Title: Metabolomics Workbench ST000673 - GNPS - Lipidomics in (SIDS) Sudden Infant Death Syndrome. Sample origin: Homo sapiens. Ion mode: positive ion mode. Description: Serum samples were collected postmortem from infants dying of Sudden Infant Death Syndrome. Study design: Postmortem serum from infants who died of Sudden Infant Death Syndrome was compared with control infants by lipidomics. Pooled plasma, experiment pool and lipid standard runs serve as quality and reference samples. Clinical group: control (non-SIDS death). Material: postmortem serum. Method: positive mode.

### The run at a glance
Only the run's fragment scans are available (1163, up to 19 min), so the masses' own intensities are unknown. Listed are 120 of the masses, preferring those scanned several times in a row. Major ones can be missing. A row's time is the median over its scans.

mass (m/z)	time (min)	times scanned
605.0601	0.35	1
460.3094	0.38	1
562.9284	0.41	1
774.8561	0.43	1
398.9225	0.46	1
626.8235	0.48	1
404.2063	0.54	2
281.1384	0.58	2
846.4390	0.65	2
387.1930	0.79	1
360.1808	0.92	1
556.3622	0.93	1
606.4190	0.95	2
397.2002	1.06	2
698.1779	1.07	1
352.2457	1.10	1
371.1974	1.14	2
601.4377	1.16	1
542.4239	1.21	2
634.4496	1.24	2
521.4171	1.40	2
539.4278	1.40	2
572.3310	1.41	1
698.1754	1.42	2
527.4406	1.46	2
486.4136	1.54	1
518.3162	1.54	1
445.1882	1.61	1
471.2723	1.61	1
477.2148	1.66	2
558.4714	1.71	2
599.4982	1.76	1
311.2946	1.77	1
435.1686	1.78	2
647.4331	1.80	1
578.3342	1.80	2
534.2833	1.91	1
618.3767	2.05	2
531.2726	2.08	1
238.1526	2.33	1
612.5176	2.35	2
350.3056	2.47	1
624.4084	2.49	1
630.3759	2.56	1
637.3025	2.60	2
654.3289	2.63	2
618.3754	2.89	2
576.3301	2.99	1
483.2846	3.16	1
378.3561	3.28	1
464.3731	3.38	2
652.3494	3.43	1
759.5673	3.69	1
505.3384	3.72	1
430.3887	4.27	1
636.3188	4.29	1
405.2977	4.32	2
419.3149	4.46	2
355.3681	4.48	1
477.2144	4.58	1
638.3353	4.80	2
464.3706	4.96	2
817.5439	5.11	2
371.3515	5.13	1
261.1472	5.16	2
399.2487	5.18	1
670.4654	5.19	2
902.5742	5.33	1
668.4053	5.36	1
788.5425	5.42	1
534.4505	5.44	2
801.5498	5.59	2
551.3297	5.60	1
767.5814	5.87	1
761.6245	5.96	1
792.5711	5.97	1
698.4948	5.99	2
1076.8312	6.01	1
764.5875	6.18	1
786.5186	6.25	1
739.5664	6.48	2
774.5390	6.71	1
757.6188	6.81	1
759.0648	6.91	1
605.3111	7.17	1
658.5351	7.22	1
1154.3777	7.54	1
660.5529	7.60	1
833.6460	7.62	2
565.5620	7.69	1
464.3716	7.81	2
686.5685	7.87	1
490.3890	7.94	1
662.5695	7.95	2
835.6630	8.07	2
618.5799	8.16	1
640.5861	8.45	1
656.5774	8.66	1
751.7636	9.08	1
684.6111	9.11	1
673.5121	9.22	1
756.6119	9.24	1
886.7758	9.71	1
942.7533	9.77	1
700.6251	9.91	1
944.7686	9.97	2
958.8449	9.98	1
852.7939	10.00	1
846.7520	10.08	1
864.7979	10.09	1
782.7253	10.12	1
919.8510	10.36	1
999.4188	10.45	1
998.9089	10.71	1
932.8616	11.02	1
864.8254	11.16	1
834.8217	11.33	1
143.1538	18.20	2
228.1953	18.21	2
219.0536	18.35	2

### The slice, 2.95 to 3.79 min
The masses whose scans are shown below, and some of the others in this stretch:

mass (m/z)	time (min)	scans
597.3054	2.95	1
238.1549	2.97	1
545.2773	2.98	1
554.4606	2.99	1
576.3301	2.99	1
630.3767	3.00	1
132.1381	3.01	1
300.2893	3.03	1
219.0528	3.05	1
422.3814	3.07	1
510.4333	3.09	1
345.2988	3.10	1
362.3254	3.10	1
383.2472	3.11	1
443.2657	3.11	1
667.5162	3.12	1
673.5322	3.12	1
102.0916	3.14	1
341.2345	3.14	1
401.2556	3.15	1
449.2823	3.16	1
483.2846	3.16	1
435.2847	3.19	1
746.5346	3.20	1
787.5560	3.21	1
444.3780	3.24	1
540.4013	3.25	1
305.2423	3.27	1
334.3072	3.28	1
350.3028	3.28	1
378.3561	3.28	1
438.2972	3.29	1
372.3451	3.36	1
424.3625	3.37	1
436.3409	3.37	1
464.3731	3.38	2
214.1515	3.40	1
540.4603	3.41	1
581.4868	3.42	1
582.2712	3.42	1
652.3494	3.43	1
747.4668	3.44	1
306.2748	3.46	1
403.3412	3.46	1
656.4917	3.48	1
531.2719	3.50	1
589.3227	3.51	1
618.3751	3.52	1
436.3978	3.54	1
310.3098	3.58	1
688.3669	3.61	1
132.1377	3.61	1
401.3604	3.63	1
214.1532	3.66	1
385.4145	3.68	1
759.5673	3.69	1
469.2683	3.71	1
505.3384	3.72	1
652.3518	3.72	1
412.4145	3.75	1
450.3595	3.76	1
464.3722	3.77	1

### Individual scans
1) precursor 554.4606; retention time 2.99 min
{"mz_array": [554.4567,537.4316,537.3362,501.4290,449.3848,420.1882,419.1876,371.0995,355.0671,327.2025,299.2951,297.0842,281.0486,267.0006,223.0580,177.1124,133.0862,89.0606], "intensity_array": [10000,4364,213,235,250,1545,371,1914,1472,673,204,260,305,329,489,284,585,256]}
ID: Likely siloxane background ion. (p = 0.95)

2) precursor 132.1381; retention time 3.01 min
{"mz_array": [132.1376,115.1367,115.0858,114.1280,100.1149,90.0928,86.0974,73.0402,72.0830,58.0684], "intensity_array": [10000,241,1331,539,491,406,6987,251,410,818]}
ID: Ion C7H18NO+, likely [M+H]+ of C7H17NO; structure open. (p = 0.92). Class: Organonitrogen compounds.
Peak formulas, by exact mass:
132.1376: C7H18NO+ (precursor)
114.1280: C7H16N+ (loss of H2O)
86.0974: C5H12N+ (loss of C2H6O)

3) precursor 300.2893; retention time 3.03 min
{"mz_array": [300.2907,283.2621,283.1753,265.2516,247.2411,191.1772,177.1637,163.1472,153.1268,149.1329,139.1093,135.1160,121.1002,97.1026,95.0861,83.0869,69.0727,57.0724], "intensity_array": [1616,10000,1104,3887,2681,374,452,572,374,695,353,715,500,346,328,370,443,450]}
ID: The ion is C18H38NO2+. (p = 1.00).
Peak formulas, by exact mass:
300.2907: C18H38NO2+ (precursor)
283.2621: C18H35O2+ (loss of NH3)
265.2516: C18H33O+ (loss of H2O + NH3)
247.2411: C18H31+ (loss of 2 H2O + NH3)
163.1472: C12H19+
149.1329: C11H17+
135.1160: C10H15+
121.1002: C9H13+

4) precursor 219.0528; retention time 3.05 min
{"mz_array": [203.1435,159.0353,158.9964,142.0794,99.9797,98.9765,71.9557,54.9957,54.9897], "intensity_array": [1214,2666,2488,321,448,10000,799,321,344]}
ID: Likely metal adduct ion. (p = 0.60)

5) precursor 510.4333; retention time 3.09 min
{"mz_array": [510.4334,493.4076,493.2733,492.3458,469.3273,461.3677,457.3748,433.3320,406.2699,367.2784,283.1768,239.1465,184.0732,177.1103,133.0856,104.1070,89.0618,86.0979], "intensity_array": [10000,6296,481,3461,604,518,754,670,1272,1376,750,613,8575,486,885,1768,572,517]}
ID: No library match. No confident formula. Losses from the precursor: NH3 to 493.4076. Small ions: 104.1070 C5H14NO+. Often a marker: 104.1070 (choline); isomers are possible.

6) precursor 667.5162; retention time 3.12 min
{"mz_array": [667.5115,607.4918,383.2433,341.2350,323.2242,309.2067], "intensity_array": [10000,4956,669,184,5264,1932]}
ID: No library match. Ranked ion formulas (unconfirmed): C39H71O8+ 0.58. The first would be C39H70O8 as [M+H]+. If C39H71O8+: assigned product ions: 607.4918 C37H67O6+, 383.2433 C21H35O6+, 323.2242 C19H31O4+, 309.2067 C18H29O4+.

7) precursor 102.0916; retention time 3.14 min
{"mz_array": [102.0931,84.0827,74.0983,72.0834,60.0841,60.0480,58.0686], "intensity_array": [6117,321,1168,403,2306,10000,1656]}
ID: Ion formula probably C5H12NO+.

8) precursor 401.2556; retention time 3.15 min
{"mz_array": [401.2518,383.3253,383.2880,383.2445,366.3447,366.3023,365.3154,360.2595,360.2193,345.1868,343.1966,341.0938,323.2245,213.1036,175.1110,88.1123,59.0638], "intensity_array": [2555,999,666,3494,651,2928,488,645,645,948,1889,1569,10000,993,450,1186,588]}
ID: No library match. No confident formula. Losses from the precursor: H2O to 383.2445. Small ions: 88.1123 C5H14N+.

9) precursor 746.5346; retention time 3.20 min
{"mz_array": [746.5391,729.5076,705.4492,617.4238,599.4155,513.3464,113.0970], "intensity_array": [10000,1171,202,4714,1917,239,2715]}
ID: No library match. Ranked ion formulas (unconfirmed): C40H76NO11+ 0.19; C47H72NO6+ 0.16. Losses from the precursor: NH3 to 729.5076. Small ions: 113.0970 C7H13O+.

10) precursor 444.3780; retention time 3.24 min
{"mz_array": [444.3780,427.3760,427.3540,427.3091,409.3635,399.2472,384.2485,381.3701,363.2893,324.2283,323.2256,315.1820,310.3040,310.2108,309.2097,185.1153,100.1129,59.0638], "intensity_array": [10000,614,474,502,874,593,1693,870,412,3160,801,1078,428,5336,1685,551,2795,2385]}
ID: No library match. No confident formula. Small ions: 100.1129 C6H14N+.

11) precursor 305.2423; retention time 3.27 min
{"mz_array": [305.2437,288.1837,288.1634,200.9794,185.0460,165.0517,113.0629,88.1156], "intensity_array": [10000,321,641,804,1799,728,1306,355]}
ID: Ion formula probably C18H34NaO2+. This ion alone may not settle the call.

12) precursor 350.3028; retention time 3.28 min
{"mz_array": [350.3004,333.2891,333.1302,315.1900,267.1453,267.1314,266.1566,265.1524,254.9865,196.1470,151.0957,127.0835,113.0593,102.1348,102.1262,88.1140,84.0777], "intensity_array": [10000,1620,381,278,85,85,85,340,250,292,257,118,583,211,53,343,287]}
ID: The ion is C20H41NNaO2+. This ion alone may not settle the call.

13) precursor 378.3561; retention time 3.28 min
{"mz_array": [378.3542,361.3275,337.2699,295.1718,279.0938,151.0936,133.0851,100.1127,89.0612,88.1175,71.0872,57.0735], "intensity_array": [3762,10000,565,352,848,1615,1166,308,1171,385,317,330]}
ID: Ion formula probably C21H48NO4+. This scan alone may not settle the call.

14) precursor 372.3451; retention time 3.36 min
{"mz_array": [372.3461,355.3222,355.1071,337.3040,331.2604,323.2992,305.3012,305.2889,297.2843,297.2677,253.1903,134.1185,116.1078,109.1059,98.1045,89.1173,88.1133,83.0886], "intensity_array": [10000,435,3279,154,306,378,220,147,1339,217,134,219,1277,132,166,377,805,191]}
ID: Ion formula probably C22H46NO3+. The call may need more than this one scan.

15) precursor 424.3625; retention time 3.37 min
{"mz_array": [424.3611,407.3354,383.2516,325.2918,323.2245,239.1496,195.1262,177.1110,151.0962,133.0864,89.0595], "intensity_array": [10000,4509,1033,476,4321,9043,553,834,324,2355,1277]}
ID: [M+NH4]+ of C22H46O6; probably Laureth-5, CCCCCCCCCCCCOCCOCCOCCOCCOCCO or a near isomer. (p = 0.72).
Peak formulas, by exact mass:
424.3611: C22H50NO6+ (precursor)
407.3354: C22H47O6+ (loss of NH3)
239.1496: C10H23O6+

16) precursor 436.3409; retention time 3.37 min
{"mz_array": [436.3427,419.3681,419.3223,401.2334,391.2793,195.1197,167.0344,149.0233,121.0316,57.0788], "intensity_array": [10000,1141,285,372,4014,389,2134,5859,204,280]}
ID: Ion C26H46NO4+, likely [M+NH4]+ of C26H42O4; structure open. This scan alone may not settle the call. (p = 0.83).
Peak formulas, by exact mass:
436.3427: C26H46NO4+ (precursor)
167.0344: C8H7O4+
149.0233: C8H5O3+

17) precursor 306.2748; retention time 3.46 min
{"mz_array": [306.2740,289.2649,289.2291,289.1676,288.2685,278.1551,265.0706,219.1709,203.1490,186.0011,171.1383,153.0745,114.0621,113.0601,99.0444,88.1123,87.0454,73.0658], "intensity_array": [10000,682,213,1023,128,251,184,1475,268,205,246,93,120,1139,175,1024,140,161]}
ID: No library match. No confident formula. Small ions: 88.1123 C5H14N+, 73.0658 C4H9O+.

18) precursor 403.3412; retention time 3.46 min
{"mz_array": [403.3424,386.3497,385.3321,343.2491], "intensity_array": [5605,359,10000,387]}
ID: [M+H]+ of C23H46O5; a weak lead is [3-hydroxy-2,2-bis(hydroxymethyl)propyl] octadecanoate, CCCCCCCCCCCCCCCCCC(=O)OCC(CO)(CO)CO or something close to it. (p = 0.51).
Structure candidates for C23H46O5 [M+H]+, most likely first:
[3-hydroxy-2,2-bis(hydroxymethyl)propyl] octadecanoate, CCCCCCCCCCCCCCCCCC(=O)OCC(CO)(CO)CO: 0.22
CC(CCC(C(=O)OCC(CO)(CO)CO)C(C)CC(C)(C)C)CC(C)(C)C: 0.06
none of these: 0.72
Peak formulas, by exact mass:
403.3424: C23H47O5+ (precursor)
385.3321: C23H45O4+ (loss of H2O)

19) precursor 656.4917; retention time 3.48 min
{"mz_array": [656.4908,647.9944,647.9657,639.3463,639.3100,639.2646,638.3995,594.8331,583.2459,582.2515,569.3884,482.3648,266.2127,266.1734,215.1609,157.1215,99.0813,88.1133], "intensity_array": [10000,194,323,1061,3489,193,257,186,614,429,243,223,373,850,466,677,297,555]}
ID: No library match. No confident formula. Small ions: 99.0813 C6H11O+, 88.1133 C5H14N+.

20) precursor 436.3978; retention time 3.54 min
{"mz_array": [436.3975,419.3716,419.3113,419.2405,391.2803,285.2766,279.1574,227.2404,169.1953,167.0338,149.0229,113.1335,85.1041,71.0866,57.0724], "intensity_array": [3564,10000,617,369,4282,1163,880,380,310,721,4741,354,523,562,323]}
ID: Ion C24H54NO5+, likely [M+NH4]+ of C24H50O5; structure open.

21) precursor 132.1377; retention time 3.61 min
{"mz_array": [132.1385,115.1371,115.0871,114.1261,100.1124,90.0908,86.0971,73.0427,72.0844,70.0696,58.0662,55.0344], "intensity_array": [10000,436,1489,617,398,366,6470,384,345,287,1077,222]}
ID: Ion C7H18NO+, likely [M+H]+ of C7H17NO; structure open. (p = 0.92).
Peak formulas, by exact mass:
132.1385: C7H18NO+ (precursor)
100.1124: C6H14N+ (loss of CH4O)
90.0908: C4H12NO+ (loss of C3H6)
86.0971: C5H12N+ (loss of C2H6O)
58.0662: C3H8N+ (loss of C4H10O)

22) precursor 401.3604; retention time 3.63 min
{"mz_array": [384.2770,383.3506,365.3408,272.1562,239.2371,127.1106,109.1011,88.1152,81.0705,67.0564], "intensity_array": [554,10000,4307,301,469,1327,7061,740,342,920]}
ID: Ion C24H49O4+, likely [M+H]+ of C24H48O4; structure open. (p = 1.00). Class: Fatty Acyls.
Peak formulas, by exact mass:
383.3506: C24H47O3+ (loss of H2O)
365.3408: C24H45O2+ (loss of 2 H2O)
239.2371: C16H31O+
127.1106: C8H15O+
109.1011: C8H13+

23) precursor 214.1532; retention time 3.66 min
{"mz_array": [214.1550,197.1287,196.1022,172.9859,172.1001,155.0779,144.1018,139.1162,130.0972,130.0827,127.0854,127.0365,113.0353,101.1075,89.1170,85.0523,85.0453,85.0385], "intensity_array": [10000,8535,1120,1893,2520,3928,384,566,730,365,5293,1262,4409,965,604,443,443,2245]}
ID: Ion formula probably C10H20N3O2+. (p = 0.74).
Peak formulas, by exact mass:
214.1550: C10H20N3O2+ (precursor)
197.1287: C10H17N2O2+ (loss of NH3)
144.1018: C7H14NO2+ (loss of C3H6N2)
130.0972: C5H12N3O+ (loss of C5H8O)
127.0854: C6H11N2O+ (loss of C4H9NO)
113.0353: C4H5N2O2+
101.1075: C5H13N2+
85.0385: C3H5N2O+

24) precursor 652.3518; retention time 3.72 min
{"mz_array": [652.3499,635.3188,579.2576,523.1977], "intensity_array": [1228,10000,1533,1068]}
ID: Ion formula probably C34H56NO7P2+.

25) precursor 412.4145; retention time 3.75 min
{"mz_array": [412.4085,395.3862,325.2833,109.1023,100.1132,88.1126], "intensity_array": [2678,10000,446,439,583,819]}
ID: Ion C26H54NO2+, likely [M+NH4]+ of C26H50O2; structure open. (p = 0.80).
Peak formulas, by exact mass:
395.3862: C26H51O2+ (loss of NH3)
109.1023: C8H13+

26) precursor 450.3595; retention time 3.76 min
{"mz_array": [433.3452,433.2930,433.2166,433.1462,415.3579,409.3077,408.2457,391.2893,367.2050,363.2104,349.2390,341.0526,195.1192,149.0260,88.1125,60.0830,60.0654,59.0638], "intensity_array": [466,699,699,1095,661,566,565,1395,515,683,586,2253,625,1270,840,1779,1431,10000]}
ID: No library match. No confident formula. Losses from the precursor: C3H9N to 391.2893. Small ions: 88.1125 C5H14N+.

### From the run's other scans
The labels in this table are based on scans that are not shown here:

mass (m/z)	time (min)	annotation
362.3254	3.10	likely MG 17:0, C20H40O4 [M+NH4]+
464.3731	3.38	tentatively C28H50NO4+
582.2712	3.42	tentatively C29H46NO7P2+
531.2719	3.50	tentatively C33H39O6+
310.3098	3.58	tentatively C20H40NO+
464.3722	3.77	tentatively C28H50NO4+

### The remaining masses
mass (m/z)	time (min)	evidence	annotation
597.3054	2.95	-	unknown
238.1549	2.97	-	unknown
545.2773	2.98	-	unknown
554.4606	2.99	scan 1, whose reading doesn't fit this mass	likely a PEG-type polymer or detergent, one of a series 44.026 Da apart in neutral mass
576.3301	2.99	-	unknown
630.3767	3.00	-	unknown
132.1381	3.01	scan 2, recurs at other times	probably C7H17NO [M+H]+ (perhaps background, or a peak's tail)
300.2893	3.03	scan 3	C18H38NO2+
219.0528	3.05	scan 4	probably a metal adduct ion
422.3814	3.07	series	likely a PEG-type polymer or detergent, one of a series 44.026 Da apart in neutral mass
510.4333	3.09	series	likely a PEG-type polymer or detergent, one of a series 44.026 Da apart in neutral mass
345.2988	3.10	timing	probably [M+H]+ of the molecule that gives 362.3254 (likely MG 17:0)
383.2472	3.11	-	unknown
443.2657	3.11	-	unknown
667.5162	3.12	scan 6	unknown
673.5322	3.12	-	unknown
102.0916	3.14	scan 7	tentatively C5H12NO+
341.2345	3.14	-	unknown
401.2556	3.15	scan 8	unknown
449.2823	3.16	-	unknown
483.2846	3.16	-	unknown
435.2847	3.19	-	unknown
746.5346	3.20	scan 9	unknown
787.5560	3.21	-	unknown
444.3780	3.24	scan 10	unknown
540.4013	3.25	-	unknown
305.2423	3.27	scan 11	tentatively C18H34NaO2+
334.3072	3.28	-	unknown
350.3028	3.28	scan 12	probably C20H41NNaO2+
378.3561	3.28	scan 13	tentatively C21H48NO4+, in a PEG-type series, so probably a contaminant
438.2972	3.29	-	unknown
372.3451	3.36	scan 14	tentatively C22H46NO3+
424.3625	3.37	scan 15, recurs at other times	likely Laureth-5 or an isomer, C22H46O6 [M+NH4]+, usually a lab contaminant (perhaps background, or a peak's tail)
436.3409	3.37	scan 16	probably C26H42O4 [M+NH4]+
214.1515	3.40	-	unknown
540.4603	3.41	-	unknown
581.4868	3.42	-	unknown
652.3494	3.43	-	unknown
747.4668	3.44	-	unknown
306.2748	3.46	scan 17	unknown
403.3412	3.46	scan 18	tentatively [3-hydroxy-2,2-bis(hydroxymethyl)propyl] octadecanoate or an isomer, C23H46O5 [M+H]+, usually a lab contaminant
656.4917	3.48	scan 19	unknown
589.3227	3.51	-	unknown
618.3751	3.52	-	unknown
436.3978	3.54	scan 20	probably C24H50O5 [M+NH4]+
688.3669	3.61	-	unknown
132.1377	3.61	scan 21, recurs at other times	probably C7H17NO [M+H]+ (perhaps background, or a peak's tail)
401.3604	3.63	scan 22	probably C24H48O4 [M+H]+
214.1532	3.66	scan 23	tentatively C10H20N3O2+
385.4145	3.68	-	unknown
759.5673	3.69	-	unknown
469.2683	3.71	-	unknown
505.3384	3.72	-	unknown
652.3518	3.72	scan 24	tentatively C34H56NO7P2+
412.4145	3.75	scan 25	probably C26H50O2 [M+NH4]+
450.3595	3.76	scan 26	unknown

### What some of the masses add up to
- At 3.10 min, 2 masses probably come from one molecule, likely MG 17:0 (C20H40O4): 362.3254 [M+NH4]+ and 345.2988 [M+H]+.